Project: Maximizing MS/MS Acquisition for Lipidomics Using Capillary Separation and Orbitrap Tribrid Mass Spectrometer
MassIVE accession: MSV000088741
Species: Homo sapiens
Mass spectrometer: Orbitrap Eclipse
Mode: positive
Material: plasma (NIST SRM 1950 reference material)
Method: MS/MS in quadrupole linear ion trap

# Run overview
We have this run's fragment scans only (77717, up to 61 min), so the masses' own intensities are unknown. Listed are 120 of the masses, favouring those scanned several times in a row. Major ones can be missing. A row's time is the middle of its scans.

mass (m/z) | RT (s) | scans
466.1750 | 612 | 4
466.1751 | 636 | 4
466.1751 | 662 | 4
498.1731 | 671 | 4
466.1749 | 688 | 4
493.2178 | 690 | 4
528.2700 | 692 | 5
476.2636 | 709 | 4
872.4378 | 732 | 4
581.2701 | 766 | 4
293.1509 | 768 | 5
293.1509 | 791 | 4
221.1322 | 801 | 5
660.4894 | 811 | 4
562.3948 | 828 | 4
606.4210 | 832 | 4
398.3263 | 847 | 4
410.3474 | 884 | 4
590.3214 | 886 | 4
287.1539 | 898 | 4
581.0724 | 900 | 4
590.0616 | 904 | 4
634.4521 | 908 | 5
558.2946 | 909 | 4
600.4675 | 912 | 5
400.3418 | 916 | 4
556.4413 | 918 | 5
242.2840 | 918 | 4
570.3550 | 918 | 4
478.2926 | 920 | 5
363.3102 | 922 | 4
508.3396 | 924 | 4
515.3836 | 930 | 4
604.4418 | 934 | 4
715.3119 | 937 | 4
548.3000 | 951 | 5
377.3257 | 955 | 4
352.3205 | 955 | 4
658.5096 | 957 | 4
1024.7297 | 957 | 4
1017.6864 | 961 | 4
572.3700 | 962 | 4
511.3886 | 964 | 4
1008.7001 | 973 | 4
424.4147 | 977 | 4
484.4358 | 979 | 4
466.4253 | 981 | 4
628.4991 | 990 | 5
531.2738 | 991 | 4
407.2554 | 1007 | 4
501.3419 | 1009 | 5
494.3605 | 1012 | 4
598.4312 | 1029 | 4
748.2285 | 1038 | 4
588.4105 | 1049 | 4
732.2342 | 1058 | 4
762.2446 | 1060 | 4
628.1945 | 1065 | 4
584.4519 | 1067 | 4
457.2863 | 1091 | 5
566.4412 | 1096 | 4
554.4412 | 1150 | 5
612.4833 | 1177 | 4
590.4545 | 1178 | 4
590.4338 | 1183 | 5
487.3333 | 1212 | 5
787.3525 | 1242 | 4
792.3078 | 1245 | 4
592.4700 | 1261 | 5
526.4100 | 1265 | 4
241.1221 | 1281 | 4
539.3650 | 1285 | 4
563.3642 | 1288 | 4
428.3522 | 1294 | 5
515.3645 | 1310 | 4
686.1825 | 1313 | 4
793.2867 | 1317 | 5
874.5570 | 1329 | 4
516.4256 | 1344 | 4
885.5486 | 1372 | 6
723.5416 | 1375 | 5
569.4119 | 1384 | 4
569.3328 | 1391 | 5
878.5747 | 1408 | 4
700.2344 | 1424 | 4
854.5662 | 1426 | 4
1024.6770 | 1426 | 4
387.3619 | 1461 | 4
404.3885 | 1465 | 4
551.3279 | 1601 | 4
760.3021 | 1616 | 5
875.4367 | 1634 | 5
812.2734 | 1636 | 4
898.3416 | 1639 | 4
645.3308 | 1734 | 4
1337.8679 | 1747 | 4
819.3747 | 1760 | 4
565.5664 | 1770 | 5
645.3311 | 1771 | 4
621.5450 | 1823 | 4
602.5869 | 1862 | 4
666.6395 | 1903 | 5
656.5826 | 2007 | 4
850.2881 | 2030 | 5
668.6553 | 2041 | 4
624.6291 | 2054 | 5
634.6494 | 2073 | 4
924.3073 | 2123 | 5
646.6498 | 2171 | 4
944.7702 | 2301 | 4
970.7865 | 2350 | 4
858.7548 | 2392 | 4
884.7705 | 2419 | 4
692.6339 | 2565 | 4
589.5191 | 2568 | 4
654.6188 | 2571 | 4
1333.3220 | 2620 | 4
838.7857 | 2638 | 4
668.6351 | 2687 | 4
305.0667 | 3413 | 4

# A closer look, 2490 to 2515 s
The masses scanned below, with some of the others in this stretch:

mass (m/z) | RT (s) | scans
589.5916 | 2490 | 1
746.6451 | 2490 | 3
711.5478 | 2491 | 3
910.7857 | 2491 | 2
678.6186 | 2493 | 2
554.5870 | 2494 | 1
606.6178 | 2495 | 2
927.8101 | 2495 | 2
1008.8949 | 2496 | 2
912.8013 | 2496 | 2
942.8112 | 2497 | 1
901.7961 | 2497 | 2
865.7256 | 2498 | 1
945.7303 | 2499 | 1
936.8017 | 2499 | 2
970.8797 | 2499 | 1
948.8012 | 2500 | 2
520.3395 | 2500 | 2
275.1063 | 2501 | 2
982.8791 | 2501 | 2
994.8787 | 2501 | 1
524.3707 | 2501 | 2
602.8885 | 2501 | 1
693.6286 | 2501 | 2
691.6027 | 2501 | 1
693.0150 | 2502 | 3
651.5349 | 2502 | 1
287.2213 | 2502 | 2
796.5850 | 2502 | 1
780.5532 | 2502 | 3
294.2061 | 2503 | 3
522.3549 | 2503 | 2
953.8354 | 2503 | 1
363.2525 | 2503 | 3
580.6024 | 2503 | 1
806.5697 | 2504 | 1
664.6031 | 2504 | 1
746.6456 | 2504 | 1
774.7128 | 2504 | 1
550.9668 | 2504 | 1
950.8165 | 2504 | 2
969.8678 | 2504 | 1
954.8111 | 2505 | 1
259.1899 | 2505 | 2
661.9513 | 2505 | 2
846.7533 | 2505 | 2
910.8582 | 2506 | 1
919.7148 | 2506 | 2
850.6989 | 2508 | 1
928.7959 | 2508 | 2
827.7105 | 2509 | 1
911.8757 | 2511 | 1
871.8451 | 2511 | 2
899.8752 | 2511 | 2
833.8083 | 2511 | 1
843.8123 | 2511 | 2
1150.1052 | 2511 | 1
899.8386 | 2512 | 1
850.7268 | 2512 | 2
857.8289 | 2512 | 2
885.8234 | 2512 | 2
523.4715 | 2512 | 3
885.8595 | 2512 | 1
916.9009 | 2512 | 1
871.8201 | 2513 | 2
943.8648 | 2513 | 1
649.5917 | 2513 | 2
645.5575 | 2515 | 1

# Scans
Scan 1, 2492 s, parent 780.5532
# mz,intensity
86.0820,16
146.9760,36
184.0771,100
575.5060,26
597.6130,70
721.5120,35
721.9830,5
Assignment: Ion formula C44H79NO8P+; adduct and structure open.

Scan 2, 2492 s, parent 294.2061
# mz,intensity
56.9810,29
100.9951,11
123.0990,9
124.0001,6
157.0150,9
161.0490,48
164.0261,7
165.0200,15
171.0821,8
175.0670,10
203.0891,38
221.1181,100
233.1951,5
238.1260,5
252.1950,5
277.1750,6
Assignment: Tentative composition C17H28NO3+. Much of the strong signal is not assigned to this ion.

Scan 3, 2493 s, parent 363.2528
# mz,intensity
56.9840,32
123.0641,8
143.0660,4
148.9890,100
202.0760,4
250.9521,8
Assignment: Tentative composition C22H35O4+. This scan alone may not settle the call. Much of the strong signal is not assigned to this ion.

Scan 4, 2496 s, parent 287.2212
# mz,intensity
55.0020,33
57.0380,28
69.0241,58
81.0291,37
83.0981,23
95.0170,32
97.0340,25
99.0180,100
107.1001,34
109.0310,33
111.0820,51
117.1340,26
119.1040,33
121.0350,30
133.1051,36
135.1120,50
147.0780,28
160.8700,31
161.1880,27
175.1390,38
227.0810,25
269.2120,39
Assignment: No formula scored well. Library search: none.

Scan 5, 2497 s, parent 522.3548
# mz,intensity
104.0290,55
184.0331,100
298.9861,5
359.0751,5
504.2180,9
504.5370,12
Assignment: Tentative composition C26H53NO7P+. This scan alone may not settle the call. Much of the strong signal is not assigned to this ion.

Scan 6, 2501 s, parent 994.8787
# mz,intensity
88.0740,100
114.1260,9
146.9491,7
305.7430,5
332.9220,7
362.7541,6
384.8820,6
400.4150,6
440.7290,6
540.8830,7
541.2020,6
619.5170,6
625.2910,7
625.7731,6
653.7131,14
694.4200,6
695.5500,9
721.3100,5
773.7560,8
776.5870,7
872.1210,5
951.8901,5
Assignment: Tentative composition C64H116NO6+.

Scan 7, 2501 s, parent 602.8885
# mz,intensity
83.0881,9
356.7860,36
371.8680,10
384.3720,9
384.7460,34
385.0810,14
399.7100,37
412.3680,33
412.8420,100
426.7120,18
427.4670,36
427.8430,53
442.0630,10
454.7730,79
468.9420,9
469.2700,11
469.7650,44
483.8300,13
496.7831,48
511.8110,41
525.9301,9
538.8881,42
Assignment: Likely inorganic or metal-containing ion. (p = 0.65)

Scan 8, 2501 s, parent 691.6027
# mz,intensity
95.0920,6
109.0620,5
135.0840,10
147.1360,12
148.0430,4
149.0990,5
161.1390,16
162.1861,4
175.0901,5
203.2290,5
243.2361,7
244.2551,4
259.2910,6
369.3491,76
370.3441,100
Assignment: Tentative composition C47H79O3+.

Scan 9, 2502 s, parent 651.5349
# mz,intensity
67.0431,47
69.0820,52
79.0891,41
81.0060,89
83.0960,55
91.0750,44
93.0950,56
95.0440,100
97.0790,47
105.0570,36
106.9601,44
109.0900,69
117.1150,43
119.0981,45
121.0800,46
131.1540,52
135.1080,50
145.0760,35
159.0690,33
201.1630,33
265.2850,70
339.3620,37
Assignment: No formula scored well. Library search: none.

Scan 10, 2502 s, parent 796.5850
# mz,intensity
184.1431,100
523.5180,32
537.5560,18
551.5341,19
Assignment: Tentative composition C45H83NO8P+. Much of the strong signal is not assigned to this ion.

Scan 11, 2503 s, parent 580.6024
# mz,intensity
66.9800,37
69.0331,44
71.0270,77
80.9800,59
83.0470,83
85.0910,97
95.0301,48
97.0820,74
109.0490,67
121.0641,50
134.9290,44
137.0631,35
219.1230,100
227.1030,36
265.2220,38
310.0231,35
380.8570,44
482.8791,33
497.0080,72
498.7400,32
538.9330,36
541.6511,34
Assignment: No formula scored well. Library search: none.

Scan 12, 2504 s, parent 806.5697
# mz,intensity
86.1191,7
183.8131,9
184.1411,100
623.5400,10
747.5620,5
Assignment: Tentative composition C46H81NO8P+. Much of the strong signal is not assigned to this ion.

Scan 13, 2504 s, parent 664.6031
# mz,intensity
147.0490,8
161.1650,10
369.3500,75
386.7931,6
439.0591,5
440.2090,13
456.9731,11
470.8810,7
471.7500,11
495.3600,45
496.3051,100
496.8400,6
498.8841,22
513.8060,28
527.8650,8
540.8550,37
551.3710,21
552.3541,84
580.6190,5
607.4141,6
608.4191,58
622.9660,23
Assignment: Fragments are those of a cholesteryl ester. Mass fits CE 18:3, C45H74O2, as [M+NH4]+.
Peak formulas, by exact mass: 369.3500: C27H45+

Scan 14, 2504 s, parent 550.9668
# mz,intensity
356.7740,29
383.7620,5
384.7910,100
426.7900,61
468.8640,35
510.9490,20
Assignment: Likely inorganic or metal-containing ion. (p = 0.65)

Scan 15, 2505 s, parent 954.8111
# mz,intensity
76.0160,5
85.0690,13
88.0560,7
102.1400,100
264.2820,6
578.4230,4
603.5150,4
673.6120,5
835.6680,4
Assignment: Tentative composition C60H108NO7+. Another ion of the same compound would help confirm this. Much of the strong signal is not assigned to this ion.

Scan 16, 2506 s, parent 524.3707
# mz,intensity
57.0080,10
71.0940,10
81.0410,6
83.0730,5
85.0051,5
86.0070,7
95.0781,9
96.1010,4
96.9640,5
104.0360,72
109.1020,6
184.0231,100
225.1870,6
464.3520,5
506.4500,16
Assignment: Tentative composition C26H55NO7P+.

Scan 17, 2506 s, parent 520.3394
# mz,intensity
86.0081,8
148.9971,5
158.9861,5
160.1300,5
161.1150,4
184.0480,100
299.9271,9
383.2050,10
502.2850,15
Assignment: Ion formula C26H51NO7P+; adduct and structure open. This scan alone may not settle the call. (p = 0.91)

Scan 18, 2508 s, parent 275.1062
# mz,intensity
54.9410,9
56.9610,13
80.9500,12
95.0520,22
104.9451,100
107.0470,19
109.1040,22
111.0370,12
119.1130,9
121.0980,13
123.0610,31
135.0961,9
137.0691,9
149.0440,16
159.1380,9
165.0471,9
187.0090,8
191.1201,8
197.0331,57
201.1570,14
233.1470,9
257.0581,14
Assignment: No formula scored well. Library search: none.

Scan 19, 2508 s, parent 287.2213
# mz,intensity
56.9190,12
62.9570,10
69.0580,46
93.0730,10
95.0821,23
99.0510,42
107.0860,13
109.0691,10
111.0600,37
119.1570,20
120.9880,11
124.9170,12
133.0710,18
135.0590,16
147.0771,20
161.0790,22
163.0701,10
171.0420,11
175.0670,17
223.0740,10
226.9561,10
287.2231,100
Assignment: No formula scored well. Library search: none.

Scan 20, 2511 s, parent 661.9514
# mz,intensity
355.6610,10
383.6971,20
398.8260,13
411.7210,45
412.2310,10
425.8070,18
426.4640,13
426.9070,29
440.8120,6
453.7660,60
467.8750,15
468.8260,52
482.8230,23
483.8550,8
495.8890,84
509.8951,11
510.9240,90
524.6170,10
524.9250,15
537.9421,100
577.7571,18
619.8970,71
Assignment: Likely inorganic or metal-containing ion. (p = 0.65)

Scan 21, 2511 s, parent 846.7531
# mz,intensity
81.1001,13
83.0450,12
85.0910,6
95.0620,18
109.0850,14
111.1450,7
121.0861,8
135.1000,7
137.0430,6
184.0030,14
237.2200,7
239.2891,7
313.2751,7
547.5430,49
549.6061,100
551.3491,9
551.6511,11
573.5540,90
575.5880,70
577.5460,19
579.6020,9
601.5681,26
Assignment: Tentative composition C53H100NO6+.

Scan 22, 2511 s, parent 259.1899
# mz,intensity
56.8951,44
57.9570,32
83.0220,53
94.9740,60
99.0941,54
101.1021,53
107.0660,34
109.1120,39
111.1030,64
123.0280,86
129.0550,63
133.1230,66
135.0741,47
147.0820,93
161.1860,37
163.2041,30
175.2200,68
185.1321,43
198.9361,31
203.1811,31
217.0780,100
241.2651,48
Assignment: No formula scored well. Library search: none.

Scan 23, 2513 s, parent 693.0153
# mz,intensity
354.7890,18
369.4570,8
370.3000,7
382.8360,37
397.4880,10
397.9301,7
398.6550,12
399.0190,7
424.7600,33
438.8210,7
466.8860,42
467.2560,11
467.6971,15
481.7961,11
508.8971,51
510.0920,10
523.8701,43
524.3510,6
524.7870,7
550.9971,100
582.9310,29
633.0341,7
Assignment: Likely inorganic or metal-containing ion. (p = 0.65)

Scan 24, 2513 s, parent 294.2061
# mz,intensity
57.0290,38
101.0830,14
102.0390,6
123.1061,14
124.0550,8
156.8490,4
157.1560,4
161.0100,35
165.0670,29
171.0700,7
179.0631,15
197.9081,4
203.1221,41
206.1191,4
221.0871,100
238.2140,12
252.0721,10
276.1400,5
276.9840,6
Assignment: Tentative composition C17H28NO3+. Much of the strong signal is not assigned to this ion.

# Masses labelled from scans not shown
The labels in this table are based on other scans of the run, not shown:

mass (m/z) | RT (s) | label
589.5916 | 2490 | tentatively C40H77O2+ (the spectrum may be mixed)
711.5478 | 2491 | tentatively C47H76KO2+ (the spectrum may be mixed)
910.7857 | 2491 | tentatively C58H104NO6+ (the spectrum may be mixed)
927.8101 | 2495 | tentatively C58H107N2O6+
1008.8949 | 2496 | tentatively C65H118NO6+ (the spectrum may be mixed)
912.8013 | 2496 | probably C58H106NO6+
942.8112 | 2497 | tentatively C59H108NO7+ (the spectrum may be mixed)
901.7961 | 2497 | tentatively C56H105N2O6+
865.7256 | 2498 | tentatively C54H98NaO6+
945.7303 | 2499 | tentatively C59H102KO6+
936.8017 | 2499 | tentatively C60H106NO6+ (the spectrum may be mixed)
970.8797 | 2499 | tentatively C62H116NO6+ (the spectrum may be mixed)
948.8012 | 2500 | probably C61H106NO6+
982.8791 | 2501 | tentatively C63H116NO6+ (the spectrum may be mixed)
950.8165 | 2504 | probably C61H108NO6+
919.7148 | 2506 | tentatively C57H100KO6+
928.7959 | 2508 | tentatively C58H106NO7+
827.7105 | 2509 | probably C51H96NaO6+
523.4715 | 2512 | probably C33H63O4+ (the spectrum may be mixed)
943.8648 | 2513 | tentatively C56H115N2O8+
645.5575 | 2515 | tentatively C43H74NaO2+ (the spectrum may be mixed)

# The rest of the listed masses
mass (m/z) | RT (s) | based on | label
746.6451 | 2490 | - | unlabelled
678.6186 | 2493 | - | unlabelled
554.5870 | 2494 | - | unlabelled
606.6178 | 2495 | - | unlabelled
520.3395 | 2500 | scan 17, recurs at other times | probably C26H51NO7P+ (perhaps background, or a peak's tail)
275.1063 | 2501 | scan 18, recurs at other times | unlabelled (perhaps background, or a peak's tail)
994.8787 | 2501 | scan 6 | tentatively C64H116NO6+
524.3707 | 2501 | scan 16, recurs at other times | tentatively C26H55NO7P+ (perhaps background, or a peak's tail)
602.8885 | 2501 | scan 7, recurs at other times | probably an inorganic or metal-containing ion (perhaps background, or a peak's tail)
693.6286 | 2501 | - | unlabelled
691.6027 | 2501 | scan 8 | tentatively C47H79O3+
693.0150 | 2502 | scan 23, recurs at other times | probably an inorganic or metal-containing ion (perhaps background, or a peak's tail)
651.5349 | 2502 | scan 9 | unlabelled
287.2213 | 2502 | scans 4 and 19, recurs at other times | unlabelled (perhaps background, or a peak's tail)
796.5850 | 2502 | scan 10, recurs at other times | tentatively C45H83NO8P+ (the spectrum may be mixed) (perhaps background, or a peak's tail)
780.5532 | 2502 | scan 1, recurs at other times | probably C44H79NO8P+ (perhaps background, or a peak's tail)
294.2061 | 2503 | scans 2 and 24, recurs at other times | tentatively C17H28NO3+ (the spectrum may be mixed) (perhaps background, or a peak's tail)
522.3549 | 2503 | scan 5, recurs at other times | tentatively C26H53NO7P+ (the spectrum may be mixed) (perhaps background, or a peak's tail)
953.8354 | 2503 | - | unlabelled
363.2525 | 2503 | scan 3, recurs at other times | tentatively C22H35O4+ (the spectrum may be mixed) (perhaps background, or a peak's tail)
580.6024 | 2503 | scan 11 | unlabelled
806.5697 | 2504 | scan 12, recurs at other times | tentatively C46H81NO8P+ (the spectrum may be mixed) (perhaps background, or a peak's tail)
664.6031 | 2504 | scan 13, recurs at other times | CE 18:3, C45H74O2 [M+NH4]+ (perhaps background, or a peak's tail)
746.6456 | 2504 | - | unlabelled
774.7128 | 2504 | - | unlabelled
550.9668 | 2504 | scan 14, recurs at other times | probably an inorganic or metal-containing ion (perhaps background, or a peak's tail)
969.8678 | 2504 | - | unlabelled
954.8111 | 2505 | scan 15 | tentatively C60H108NO7+ (the spectrum may be mixed)
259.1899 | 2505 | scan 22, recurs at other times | unlabelled (perhaps background, or a peak's tail)
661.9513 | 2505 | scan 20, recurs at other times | probably an inorganic or metal-containing ion (perhaps background, or a peak's tail)
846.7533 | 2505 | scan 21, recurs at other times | tentatively C53H100NO6+ (perhaps background, or a peak's tail)
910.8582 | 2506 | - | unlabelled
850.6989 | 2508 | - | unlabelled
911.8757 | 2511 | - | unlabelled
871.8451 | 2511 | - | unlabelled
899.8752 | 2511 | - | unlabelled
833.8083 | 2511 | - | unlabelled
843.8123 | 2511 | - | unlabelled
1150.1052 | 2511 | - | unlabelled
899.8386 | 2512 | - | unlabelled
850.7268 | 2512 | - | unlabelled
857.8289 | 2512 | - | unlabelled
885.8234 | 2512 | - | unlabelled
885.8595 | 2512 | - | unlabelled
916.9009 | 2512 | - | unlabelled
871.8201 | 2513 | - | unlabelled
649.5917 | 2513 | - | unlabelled